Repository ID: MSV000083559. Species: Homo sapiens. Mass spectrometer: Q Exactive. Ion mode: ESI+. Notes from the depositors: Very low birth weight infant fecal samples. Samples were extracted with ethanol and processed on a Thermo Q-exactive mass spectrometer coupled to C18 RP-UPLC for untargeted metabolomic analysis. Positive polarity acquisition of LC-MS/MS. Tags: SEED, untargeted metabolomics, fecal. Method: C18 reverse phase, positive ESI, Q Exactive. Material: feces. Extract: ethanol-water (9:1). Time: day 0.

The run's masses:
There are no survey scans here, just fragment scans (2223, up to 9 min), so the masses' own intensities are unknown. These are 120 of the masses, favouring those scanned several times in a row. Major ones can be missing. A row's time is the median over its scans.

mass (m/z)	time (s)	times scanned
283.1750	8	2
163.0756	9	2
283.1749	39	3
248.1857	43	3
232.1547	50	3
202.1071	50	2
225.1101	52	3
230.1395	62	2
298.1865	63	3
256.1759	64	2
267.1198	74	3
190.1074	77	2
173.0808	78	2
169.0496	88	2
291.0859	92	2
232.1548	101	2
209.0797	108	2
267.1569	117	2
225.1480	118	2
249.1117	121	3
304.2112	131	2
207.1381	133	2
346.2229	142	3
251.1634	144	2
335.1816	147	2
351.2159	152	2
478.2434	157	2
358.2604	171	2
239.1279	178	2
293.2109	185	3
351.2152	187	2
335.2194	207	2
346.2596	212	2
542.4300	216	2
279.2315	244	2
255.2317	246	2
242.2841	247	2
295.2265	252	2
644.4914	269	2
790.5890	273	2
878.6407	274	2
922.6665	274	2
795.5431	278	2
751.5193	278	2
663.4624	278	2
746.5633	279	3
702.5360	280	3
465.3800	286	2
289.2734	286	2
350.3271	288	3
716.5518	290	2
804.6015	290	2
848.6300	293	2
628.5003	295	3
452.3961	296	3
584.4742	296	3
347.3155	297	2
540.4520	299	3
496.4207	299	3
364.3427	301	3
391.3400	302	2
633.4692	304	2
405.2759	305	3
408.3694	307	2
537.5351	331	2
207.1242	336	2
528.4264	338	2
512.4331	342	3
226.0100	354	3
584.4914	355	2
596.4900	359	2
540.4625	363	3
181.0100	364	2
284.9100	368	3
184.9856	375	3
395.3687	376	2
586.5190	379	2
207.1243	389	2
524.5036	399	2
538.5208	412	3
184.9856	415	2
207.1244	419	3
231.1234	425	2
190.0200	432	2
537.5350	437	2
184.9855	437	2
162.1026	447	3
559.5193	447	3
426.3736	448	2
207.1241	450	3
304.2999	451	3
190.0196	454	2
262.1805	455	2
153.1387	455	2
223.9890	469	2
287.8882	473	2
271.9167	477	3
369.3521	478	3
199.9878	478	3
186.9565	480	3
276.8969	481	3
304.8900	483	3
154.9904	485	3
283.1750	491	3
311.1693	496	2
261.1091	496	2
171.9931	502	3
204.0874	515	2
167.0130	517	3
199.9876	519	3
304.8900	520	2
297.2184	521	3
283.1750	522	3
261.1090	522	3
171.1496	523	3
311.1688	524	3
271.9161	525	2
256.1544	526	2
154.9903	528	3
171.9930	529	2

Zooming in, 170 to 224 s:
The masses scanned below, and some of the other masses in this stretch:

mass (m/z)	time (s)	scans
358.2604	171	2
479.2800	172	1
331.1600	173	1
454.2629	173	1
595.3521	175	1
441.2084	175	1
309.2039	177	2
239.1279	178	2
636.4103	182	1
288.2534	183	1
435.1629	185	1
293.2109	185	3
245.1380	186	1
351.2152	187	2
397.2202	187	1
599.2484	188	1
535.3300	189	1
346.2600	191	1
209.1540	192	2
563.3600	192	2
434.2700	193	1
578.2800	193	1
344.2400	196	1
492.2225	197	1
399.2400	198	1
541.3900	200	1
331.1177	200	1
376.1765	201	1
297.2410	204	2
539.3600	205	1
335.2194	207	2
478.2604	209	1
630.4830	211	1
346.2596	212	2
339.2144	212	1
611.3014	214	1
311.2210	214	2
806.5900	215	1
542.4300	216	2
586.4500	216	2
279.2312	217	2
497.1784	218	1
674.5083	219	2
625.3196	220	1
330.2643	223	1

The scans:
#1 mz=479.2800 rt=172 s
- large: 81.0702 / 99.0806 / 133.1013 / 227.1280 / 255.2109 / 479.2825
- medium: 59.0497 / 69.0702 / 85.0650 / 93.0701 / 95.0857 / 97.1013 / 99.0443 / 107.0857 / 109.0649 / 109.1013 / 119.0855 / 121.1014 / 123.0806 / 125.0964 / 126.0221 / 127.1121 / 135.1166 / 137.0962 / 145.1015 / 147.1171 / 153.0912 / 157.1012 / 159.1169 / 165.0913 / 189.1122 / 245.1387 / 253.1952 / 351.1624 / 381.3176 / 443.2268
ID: Ion formula probably C27H43O5S+. Confidence 0.56.
Fragment ions: m/z 59.0497 C3H7O+; m/z 69.0702 C5H9+; m/z 81.0702 C6H9+; m/z 85.0650 C5H9O+; m/z 93.0701 C7H9+; m/z 95.0857 C7H11+; m/z 97.1013 C7H13+; m/z 99.0443 C5H7O2+; m/z 99.0806 C6H11O+; m/z 107.0857 C8H11+; m/z 109.0649 C7H9O+; m/z 109.1013 C8H13+; m/z 119.0855 C9H11+; m/z 121.1014 C9H13+; m/z 123.0806 C8H11O+; m/z 125.0964 C8H13O+; m/z 127.1121 C8H15O+; m/z 133.1013 C10H13+; m/z 135.1166 C10H15+; m/z 137.0962 C9H13O+; m/z 145.1015 C11H13+; m/z 147.1171 C11H15+; m/z 153.0912 C9H13O2+; m/z 157.1012 C12H13+; m/z 159.1169 C12H15+; m/z 165.0913 C10H13O2+; m/z 189.1122 C9H17O4+; m/z 227.1280 C12H19O4+; m/z 245.1387 C12H21O5+; m/z 253.1952 C19H25+; m/z 255.2109 C19H27+; m/z 351.1624 C19H27O4S+ (C8H16O lost); m/z 381.3176 C27H41O+ (H2O4S lost); m/z 479.2825 C27H43O5S+ precursor

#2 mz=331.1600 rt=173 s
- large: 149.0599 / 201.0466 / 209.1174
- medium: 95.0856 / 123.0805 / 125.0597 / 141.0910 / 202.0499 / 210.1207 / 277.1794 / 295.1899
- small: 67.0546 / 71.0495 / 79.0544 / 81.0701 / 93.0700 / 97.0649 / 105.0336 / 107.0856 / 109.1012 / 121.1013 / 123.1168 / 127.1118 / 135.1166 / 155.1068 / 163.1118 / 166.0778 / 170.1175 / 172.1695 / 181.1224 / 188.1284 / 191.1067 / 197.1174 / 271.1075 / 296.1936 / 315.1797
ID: [M+H]+ of C19H23ClN2O; best candidate, uncertain: 2-[4-[(4-chlorophenyl)-phenylmethyl]piperazin-1-yl]ethanol, OCCN1CCN(C(c2ccccc2)c2ccc(Cl)cc2)CC1. This scan alone may not settle the call. Confidence 0.51.
Fragment ions: m/z 67.0546 C5H7+; m/z 71.0495 C4H7O+; m/z 81.0701 C6H9+; m/z 93.0700 C7H9+; m/z 95.0856 C7H11+; m/z 97.0649 C6H9O+; m/z 105.0336 C7H5O+; m/z 107.0856 C8H11+; m/z 109.1012 C8H13+; m/z 121.1013 C9H13+; m/z 123.0805 C8H11O+; m/z 127.1118 C8H15O+; m/z 135.1166 C10H15+ (C9H9ClN2O lost); m/z 163.1118 C11H15O+ (C8H9ClN2 lost); m/z 201.0466 C13H10Cl+ (C6H14N2O lost)
Structure candidates for C19H23ClN2O [M+H]+, most likely first: 0.51 2-[4-[(4-chlorophenyl)-phenylmethyl]piperazin-1-yl]ethanol, OCCN1CCN(C(c2ccccc2)c2ccc(Cl)cc2)CC1; 0.49 not listed

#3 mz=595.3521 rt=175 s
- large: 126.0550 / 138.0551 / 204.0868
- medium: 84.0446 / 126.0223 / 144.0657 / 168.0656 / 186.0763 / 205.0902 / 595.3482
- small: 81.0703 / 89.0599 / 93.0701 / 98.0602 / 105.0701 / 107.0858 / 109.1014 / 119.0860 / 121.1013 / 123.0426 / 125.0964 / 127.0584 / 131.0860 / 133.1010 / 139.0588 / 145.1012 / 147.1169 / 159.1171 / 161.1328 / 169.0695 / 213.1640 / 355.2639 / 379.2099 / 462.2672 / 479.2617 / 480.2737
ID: Fragments with one fitting formula: 159.1171 C12H15+, 144.0657 C6H10NO3+, 84.0446 C4H6NO+, 81.0703 C6H9+. Often a marker: 84.0446 (glutamate or glutamine fragment); isomers are possible.

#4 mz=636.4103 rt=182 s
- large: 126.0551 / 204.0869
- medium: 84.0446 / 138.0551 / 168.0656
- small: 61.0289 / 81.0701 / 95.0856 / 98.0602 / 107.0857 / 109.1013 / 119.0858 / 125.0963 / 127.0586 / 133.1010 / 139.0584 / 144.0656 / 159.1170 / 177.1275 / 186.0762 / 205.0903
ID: Tentative formulas, best first: C35H58NO9+, score 0.39. Fragments with one fitting formula: 159.1170 C12H15+, 144.0656 C6H10NO3+, 84.0446 C4H6NO+. Often a marker: 84.0446 (glutamate or glutamine fragment); isomers are possible.

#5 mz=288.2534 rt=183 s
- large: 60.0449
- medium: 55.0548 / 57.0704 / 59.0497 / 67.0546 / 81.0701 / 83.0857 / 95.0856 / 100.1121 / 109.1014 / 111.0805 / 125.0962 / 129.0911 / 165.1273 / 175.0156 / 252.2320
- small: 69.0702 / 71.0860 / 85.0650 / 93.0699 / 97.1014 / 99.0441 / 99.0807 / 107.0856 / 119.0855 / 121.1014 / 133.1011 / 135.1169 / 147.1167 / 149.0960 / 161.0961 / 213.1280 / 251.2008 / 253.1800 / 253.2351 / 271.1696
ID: Ion formula probably C16H34NO3+. Confidence 0.83.
Fragment ions: m/z 55.0548 C4H7+; m/z 57.0704 C4H9+; m/z 59.0497 C3H7O+; m/z 60.0449 C2H6NO+; m/z 67.0546 C5H7+; m/z 69.0702 C5H9+; m/z 71.0860 C5H11+; m/z 81.0701 C6H9+; m/z 83.0857 C6H11+; m/z 85.0650 C5H9O+; m/z 93.0699 C7H9+; m/z 95.0856 C7H11+; m/z 97.1014 C7H13+ (C9H21NO3 lost); m/z 99.0441 C5H7O2+; m/z 99.0807 C6H11O+ (C10H23NO2 lost); m/z 100.1121 C6H14N+ (C10H20O3 lost); m/z 107.0856 C8H11+; m/z 109.1014 C8H13+; m/z 111.0805 C7H11O+; m/z 119.0855 C9H11+; m/z 121.1014 C9H13+; m/z 125.0962 C8H13O+; m/z 129.0911 C7H13O2+ (C9H21NO lost); m/z 133.1011 C10H13+; m/z 135.1169 C10H15+; m/z 147.1167 C11H15+; m/z 149.0960 C10H13O+; m/z 252.2320 C16H30NO+ (2 H2O lost)

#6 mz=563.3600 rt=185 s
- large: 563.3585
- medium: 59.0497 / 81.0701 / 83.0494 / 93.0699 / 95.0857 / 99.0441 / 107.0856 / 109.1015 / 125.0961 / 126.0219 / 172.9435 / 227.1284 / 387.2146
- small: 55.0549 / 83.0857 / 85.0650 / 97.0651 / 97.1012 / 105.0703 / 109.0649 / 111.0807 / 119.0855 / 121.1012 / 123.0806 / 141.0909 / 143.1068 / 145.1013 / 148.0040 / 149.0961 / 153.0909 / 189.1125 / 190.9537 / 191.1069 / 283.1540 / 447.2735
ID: Fragments with one fitting formula: 145.1013 C11H13+, 121.1012 C9H13+, 119.0855 C9H11+, 109.1015 C8H13+, 107.0856 C8H11+, 105.0703 C8H9+, 97.1012 C7H13+, 95.0857 C7H11+, 93.0699 C7H9+, 83.0857 C6H11+, 81.0701 C6H9+, 59.0497 C3H7O+, 55.0549 C4H7+.

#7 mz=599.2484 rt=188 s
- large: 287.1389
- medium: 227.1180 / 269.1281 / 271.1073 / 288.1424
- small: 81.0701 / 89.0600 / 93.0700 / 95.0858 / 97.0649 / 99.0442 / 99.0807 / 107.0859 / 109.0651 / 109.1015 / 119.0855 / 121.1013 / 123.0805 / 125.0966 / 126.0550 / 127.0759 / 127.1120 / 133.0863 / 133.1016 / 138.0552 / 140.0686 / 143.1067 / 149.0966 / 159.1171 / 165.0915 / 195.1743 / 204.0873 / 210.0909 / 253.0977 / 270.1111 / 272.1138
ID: Ion formula probably C33H35N4O7+. Confidence 0.74.
Fragment ions: m/z 93.0700 C7H9+; m/z 95.0858 C7H11+; m/z 99.0442 C5H7O2+; m/z 107.0859 C8H11+; m/z 121.1013 C9H13+; m/z 125.0966 C8H13O+; m/z 126.0550 C6H8NO2+; m/z 143.1067 C8H15O2+; m/z 204.0873 C8H14NO5+; m/z 210.0909 C14H12NO+; m/z 227.1180 C14H15N2O+; m/z 269.1281 C16H17N2O2+; m/z 271.1073 C15H15N2O3+; m/z 272.1138 C12H18NO6+; m/z 287.1389 C16H19N2O3+

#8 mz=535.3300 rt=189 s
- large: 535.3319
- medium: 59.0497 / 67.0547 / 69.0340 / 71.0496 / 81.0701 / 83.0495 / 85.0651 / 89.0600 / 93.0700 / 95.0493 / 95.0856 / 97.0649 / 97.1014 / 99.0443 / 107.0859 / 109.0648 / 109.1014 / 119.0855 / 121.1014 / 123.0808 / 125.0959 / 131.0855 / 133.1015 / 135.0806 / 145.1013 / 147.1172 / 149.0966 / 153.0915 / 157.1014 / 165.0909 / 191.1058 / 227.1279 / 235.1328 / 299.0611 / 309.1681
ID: Fragments with one fitting formula: 157.1014 C12H13+, 147.1172 C11H15+, 145.1013 C11H13+, 133.1015 C10H13+, 131.0855 C10H11+, 121.1014 C9H13+, 119.0855 C9H11+, 109.1014 C8H13+, 107.0859 C8H11+, 97.1014 C7H13+, 95.0856 C7H11+, 93.0700 C7H9+, 89.0600 C4H9O2+, 81.0701 C6H9+, 67.0547 C5H7+, 59.0497 C3H7O+. Often a marker: 89.0600 (polyethylene glycol unit); isomers are possible.

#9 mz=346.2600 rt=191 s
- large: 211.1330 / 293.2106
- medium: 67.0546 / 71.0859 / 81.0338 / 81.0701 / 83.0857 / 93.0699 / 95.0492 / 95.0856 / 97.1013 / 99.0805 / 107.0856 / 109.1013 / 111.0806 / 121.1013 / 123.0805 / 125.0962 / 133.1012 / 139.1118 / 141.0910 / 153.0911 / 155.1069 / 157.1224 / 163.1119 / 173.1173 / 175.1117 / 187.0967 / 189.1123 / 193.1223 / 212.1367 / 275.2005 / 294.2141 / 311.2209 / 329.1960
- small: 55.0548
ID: Likely formula C18H32O5 ([M+NH4]+, ion C18H36NO5+). Confidence 0.99.
Fragment ions: m/z 55.0548 C4H7+; m/z 67.0546 C5H7+; m/z 71.0859 C5H11+; m/z 81.0338 C5H5O+; m/z 81.0701 C6H9+; m/z 83.0857 C6H11+; m/z 93.0699 C7H9+; m/z 95.0492 C6H7O+; m/z 95.0856 C7H11+; m/z 97.1013 C7H13+; m/z 99.0805 C6H11O+; m/z 107.0856 C8H11+; m/z 109.1013 C8H13+; m/z 111.0806 C7H11O+; m/z 121.1013 C9H13+; m/z 123.0805 C8H11O+; m/z 125.0962 C8H13O+; m/z 133.1012 C10H13+; m/z 139.1118 C9H15O+; m/z 141.0910 C8H13O2+; m/z 153.0911 C9H13O2+; m/z 155.1069 C9H15O2+ (C9H21NO3 lost); m/z 157.1224 C9H17O2+ (C9H19NO3 lost); m/z 163.1119 C11H15O+; m/z 173.1173 C9H17O3+ (C9H19NO2 lost); m/z 175.1117 C12H15O+; m/z 187.0967 C9H15O4+ (C9H21NO lost); m/z 189.1123 C9H17O4+ (C9H19NO lost); m/z 275.2005 C18H27O2+; m/z 293.2106 C18H29O3+ (2 H2O + NH3 lost); m/z 311.2209 C18H31O4+ (H2O + NH3 lost)

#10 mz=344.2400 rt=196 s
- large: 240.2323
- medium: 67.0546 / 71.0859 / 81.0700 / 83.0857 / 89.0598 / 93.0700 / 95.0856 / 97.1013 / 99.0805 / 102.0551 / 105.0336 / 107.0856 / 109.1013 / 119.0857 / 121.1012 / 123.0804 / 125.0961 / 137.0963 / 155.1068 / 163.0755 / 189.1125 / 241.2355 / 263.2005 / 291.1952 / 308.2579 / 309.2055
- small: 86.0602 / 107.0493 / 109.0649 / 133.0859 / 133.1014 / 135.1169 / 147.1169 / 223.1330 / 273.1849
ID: Fragments with one fitting formula: 147.1169 C11H15+, 135.1169 C10H15+, 133.1014 C10H13+, 121.1012 C9H13+, 119.0857 C9H11+, 109.1013 C8H13+, 107.0856 C8H11+, 102.0551 C4H8NO2+, 97.1013 C7H13+, 95.0856 C7H11+, 93.0700 C7H9+, 89.0598 C4H9O2+, 86.0602 C4H8NO+, 83.0857 C6H11+, 81.0700 C6H9+, 71.0859 C5H11+, 67.0546 C5H7+. Often a marker: 89.0598 (polyethylene glycol unit); isomers are possible.

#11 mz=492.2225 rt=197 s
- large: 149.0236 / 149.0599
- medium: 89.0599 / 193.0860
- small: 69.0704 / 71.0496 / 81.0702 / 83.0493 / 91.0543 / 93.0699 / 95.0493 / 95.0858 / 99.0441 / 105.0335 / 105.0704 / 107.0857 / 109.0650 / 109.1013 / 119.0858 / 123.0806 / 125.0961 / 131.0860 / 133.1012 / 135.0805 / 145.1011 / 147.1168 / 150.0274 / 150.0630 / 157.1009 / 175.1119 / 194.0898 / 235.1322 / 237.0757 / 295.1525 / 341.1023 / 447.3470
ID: Likely formula C25H30O9 ([M+NH4]+, ion C25H34NO9+). Confidence 0.80.
Fragment ions: m/z 81.0702 C6H9+; m/z 89.0599 C4H9O2+; m/z 93.0699 C7H9+; m/z 95.0858 C7H11+; m/z 105.0335 C7H5O+; m/z 107.0857 C8H11+; m/z 109.1013 C8H13+; m/z 125.0961 C8H13O+; m/z 133.1012 C10H13+; m/z 149.0236 C8H5O3+; m/z 149.0599 C9H9O2+; m/z 175.1119 C12H15O+; m/z 193.0860 C11H13O3+; m/z 237.0757 C12H13O5+

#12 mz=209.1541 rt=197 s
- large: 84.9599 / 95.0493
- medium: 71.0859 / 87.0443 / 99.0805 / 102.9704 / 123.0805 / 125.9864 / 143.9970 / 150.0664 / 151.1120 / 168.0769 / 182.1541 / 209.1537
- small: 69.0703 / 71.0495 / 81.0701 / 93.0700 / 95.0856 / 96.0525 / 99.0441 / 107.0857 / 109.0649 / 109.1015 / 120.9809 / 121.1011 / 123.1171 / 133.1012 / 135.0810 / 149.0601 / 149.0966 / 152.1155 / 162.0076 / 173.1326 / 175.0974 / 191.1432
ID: Likely formula C13H20O2 ([M+H]+, ion C13H21O2+). Some main peaks are unassigned, so the spectrum may be mixed.

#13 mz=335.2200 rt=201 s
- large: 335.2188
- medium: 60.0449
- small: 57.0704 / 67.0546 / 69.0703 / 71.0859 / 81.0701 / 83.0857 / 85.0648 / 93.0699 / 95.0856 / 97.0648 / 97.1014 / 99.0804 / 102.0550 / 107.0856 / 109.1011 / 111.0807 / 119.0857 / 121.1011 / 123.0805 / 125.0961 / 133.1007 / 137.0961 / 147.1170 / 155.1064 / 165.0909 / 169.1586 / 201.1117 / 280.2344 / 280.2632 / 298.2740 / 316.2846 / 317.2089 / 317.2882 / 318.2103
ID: Mass differences fit H2O to 317.2089. Fragments with one fitting formula: 147.1170 C11H15+, 133.1007 C10H13+, 121.1011 C9H13+, 119.0857 C9H11+, 109.1011 C8H13+, 107.0856 C8H11+, 102.0550 C4H8NO2+, 97.1014 C7H13+, 95.0856 C7H11+, 93.0699 C7H9+, 83.0857 C6H11+, 81.0701 C6H9+, 71.0859 C5H11+, 69.0703 C5H9+, 67.0546 C5H7+, 60.0449 C2H6NO+, 57.0704 C4H9+.

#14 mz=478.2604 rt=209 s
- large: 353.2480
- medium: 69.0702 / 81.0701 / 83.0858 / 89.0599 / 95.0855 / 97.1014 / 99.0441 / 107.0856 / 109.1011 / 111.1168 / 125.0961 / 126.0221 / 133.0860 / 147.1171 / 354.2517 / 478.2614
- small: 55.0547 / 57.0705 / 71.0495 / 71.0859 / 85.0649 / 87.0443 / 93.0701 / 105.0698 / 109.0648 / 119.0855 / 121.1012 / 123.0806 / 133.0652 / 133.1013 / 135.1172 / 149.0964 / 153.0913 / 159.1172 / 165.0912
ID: Ion formula probably C26H40NO5S+. This spectrum alone may not be enough to confirm it. Confidence 0.61.
Fragment ions: m/z 55.0547 C4H7+; m/z 57.0705 C4H9+; m/z 69.0702 C5H9+; m/z 71.0495 C4H7O+; m/z 71.0859 C5H11+; m/z 81.0701 C6H9+; m/z 83.0858 C6H11+; m/z 85.0649 C5H9O+; m/z 87.0443 C4H7O2+; m/z 93.0701 C7H9+; m/z 95.0855 C7H11+; m/z 97.1014 C7H13+; m/z 99.0441 C5H7O2+; m/z 105.0698 C8H9+; m/z 107.0856 C8H11+; m/z 109.0648 C7H9O+; m/z 109.1011 C8H13+; m/z 111.1168 C8H15+; m/z 119.0855 C9H11+; m/z 121.1012 C9H13+; m/z 123.0806 C8H11O+; m/z 125.0961 C8H13O+; m/z 126.0221 C2H8NO3S+; m/z 133.0652 C9H9O+; m/z 133.1013 C10H13+; m/z 135.1172 C10H15+; m/z 147.1171 C11H15+; m/z 149.0964 C10H13O+; m/z 153.0913 C9H13O2+; m/z 159.1172 C12H15+; m/z 165.0912 C10H13O2+; m/z 353.2480 C24H33O2+ (C2H7NO3S lost); m/z 478.2614 C26H40NO5S+ precursor

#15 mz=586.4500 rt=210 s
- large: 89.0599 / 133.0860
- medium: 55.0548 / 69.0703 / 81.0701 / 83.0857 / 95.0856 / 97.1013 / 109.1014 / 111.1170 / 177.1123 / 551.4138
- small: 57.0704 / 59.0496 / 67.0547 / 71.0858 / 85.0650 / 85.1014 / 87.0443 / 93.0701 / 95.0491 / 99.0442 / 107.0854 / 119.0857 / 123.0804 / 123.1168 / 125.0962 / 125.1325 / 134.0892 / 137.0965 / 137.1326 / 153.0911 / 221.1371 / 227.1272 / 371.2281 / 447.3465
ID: Likely formula C29H60O10 ([M+NH4]+, ion C29H64NO10+). Confidence 0.97.
Fragment ions: m/z 55.0548 C4H7+; m/z 57.0704 C4H9+; m/z 59.0496 C3H7O+; m/z 67.0547 C5H7+; m/z 69.0703 C5H9+; m/z 71.0858 C5H11+; m/z 81.0701 C6H9+; m/z 83.0857 C6H11+; m/z 85.0650 C5H9O+; m/z 85.1014 C6H13+; m/z 87.0443 C4H7O2+; m/z 89.0599 C4H9O2+; m/z 95.0856 C7H11+; m/z 97.1013 C7H13+; m/z 107.0854 C8H11+; m/z 109.1014 C8H13+; m/z 111.1170 C8H15+; m/z 119.0857 C9H11+; m/z 123.1168 C9H15+; m/z 125.0962 C8H13O+; m/z 125.1325 C9H17+; m/z 133.0860 C6H13O3+; m/z 177.1123 C8H17O4+; m/z 227.1272 C12H19O4+; m/z 371.2281 C16H35O9+; m/z 551.4138 C29H59O9+ (H2O + NH3 lost)
Structure candidates for C29H60O10 [M+NH4]+, most likely first: 0.11 CCCCCCCCCCCC(O)COCCOCCOCCOCCOCCOCCOCCOCCO (in silico); 0.05 CCCCCCCCCCCOCCOCCOCCOCCOCCOCCOCCOCCOCCO; 0.84 not listed

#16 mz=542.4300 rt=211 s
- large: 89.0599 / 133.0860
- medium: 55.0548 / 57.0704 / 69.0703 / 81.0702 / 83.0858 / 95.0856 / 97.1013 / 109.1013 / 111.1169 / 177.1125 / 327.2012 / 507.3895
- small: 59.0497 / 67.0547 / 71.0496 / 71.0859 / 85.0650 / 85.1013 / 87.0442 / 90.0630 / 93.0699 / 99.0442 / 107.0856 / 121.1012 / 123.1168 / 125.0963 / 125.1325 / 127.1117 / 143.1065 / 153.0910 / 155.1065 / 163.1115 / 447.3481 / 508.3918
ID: Likely formula C27H56O9 ([M+NH4]+, ion C27H60NO9+). Confidence 0.96. Class: Organooxygen compounds.
Fragment ions: m/z 55.0548 C4H7+; m/z 57.0704 C4H9+; m/z 59.0497 C3H7O+; m/z 67.0547 C5H7+; m/z 69.0703 C5H9+; m/z 71.0496 C4H7O+; m/z 71.0859 C5H11+; m/z 81.0702 C6H9+; m/z 83.0858 C6H11+; m/z 85.1013 C6H13+; m/z 87.0442 C4H7O2+; m/z 89.0599 C4H9O2+; m/z 93.0699 C7H9+; m/z 95.0856 C7H11+; m/z 97.1013 C7H13+; m/z 99.0442 C5H7O2+; m/z 107.0856 C8H11+; m/z 109.1013 C8H13+; m/z 111.1169 C8H15+; m/z 121.1012 C9H13+; m/z 123.1168 C9H15+; m/z 125.0963 C8H13O+; m/z 125.1325 C9H17+; m/z 127.1117 C8H15O+; m/z 133.0860 C6H13O3+; m/z 143.1065 C8H15O2+; m/z 155.1065 C9H15O2+; m/z 163.1115 C11H15O+; m/z 177.1125 C8H17O4+; m/z 327.2012 C14H31O8+; m/z 507.3895 C27H55O8+ (H2O + NH3 lost)
Structure candidates for C27H56O9 [M+NH4]+, most likely first: 0.09 CCCCCCCCCCCC(O)COCCOCCOCCOCCOCCOCCOCCO (in silico); 0.05 CCCCCCCCCCCCOCOCCOCCOCCOCCOCCOCCOCCO; 0.86 not listed

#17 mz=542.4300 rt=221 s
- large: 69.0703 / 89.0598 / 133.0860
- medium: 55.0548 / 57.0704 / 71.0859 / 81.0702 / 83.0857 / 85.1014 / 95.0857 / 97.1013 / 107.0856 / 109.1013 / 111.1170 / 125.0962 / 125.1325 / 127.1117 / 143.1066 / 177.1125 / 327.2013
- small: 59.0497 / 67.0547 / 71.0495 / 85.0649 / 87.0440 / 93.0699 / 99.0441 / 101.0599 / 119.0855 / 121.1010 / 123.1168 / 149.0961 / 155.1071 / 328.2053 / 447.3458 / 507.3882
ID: Likely formula C27H56O9 ([M+NH4]+, ion C27H60NO9+). Confidence 0.95.
Fragment ions: m/z 55.0548 C4H7+; m/z 57.0704 C4H9+; m/z 59.0497 C3H7O+; m/z 67.0547 C5H7+; m/z 69.0703 C5H9+; m/z 71.0495 C4H7O+; m/z 71.0859 C5H11+; m/z 81.0702 C6H9+; m/z 83.0857 C6H11+; m/z 85.0649 C5H9O+; m/z 85.1014 C6H13+; m/z 87.0440 C4H7O2+; m/z 89.0598 C4H9O2+; m/z 93.0699 C7H9+; m/z 95.0857 C7H11+; m/z 97.1013 C7H13+; m/z 99.0441 C5H7O2+; m/z 101.0599 C5H9O2+; m/z 107.0856 C8H11+; m/z 109.1013 C8H13+; m/z 111.1170 C8H15+; m/z 119.0855 C9H11+; m/z 121.1010 C9H13+; m/z 123.1168 C9H15+; m/z 125.0962 C8H13O+; m/z 125.1325 C9H17+; m/z 127.1117 C8H15O+; m/z 133.0860 C6H13O3+; m/z 143.1066 C8H15O2+; m/z 149.0961 C10H13O+; m/z 155.1071 C9H15O2+; m/z 177.1125 C8H17O4+; m/z 327.2013 C14H31O8+; m/z 507.3882 C27H55O8+ (H2O + NH3 lost)
Structure candidates for C27H56O9 [M+NH4]+, most likely first: 0.09 CCCCCCCCCCCC(O)COCCOCCOCCOCCOCCOCCOCCO (in silico); 0.05 CCCCCCCCCCCCOCOCCOCCOCCOCCOCCOCCOCCO; 0.86 not listed

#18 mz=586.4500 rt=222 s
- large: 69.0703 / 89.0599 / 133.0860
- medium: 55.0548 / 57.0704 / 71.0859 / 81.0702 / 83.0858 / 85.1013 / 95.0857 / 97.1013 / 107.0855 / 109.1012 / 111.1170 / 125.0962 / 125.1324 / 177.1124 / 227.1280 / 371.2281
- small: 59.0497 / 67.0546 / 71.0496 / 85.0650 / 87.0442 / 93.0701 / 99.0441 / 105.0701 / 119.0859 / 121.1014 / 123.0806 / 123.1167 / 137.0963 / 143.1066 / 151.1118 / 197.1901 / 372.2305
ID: Likely formula C29H60O10 ([M+NH4]+, ion C29H64NO10+). Confidence 0.96.
Fragment ions: m/z 55.0548 C4H7+; m/z 57.0704 C4H9+; m/z 59.0497 C3H7O+; m/z 67.0546 C5H7+; m/z 69.0703 C5H9+; m/z 71.0496 C4H7O+; m/z 71.0859 C5H11+; m/z 81.0702 C6H9+; m/z 83.0858 C6H11+; m/z 85.0650 C5H9O+; m/z 85.1013 C6H13+; m/z 87.0442 C4H7O2+; m/z 89.0599 C4H9O2+; m/z 93.0701 C7H9+; m/z 95.0857 C7H11+; m/z 97.1013 C7H13+; m/z 99.0441 C5H7O2+; m/z 105.0701 C8H9+; m/z 107.0855 C8H11+; m/z 109.1012 C8H13+; m/z 111.1170 C8H15+; m/z 119.0859 C9H11+; m/z 121.1014 C9H13+; m/z 123.0806 C8H11O+; m/z 123.1167 C9H15+; m/z 125.0962 C8H13O+; m/z 125.1324 C9H17+; m/z 133.0860 C6H13O3+; m/z 137.0963 C9H13O+; m/z 143.1066 C8H15O2+; m/z 151.1118 C10H15O+; m/z 177.1124 C8H17O4+; m/z 197.1901 C13H25O+; m/z 227.1280 C12H19O4+; m/z 371.2281 C16H35O9+
Structure candidates for C29H60O10 [M+NH4]+, most likely first: 0.11 CCCCCCCCCCCC(O)COCCOCCOCCOCCOCCOCCOCCOCCO (in silico); 0.05 CCCCCCCCCCCOCCOCCOCCOCCOCCOCCOCCOCCOCCO; 0.84 not listed

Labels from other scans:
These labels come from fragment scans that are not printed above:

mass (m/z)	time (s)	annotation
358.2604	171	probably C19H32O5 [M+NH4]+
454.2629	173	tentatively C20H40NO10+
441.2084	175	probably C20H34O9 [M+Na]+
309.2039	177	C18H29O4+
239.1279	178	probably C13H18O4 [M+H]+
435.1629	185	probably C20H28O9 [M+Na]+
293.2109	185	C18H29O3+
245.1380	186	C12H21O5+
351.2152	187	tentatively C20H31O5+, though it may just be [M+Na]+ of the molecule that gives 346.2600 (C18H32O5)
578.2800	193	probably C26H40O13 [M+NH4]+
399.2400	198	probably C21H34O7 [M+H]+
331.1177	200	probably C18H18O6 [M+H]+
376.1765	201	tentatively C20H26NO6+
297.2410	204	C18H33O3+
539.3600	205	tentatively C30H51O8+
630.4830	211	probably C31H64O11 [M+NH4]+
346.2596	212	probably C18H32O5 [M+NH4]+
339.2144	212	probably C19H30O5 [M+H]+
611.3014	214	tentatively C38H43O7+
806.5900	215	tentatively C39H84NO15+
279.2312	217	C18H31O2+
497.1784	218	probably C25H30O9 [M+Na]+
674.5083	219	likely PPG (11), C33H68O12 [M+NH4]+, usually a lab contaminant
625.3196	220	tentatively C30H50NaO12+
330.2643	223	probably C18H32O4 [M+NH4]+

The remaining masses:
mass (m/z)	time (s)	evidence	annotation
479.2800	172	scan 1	tentatively C27H43O5S+
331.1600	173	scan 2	tentatively 2-[4-[(4-chlorophenyl)-phenylmethyl]piperazin-1-yl]ethanol, C19H23ClN2O [M+H]+
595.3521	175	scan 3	no label
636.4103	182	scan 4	no label
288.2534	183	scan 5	tentatively C16H34NO3+
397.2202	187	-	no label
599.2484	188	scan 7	tentatively C33H35N4O7+
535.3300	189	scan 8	no label
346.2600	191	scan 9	probably C18H32O5 [M+NH4]+
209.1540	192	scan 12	probably C13H20O2 [M+H]+ (the spectrum may be mixed)
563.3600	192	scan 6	no label
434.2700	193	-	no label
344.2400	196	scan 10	no label
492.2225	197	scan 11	probably C25H30O9 [M+NH4]+
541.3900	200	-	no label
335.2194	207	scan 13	no label
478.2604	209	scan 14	tentatively C26H40NO5S+
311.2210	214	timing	probably [M+H-H2O]+ of the molecule that gives 346.2596 (C18H32O5)
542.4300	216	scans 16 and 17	probably C27H56O9 [M+NH4]+
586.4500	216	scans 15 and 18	probably C29H60O10 [M+NH4]+

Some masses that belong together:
- At 212 s, 2 masses probably come from one molecule, C18H32O5: 346.2596 [M+NH4]+ and 311.2210 [M+H-H2O]+.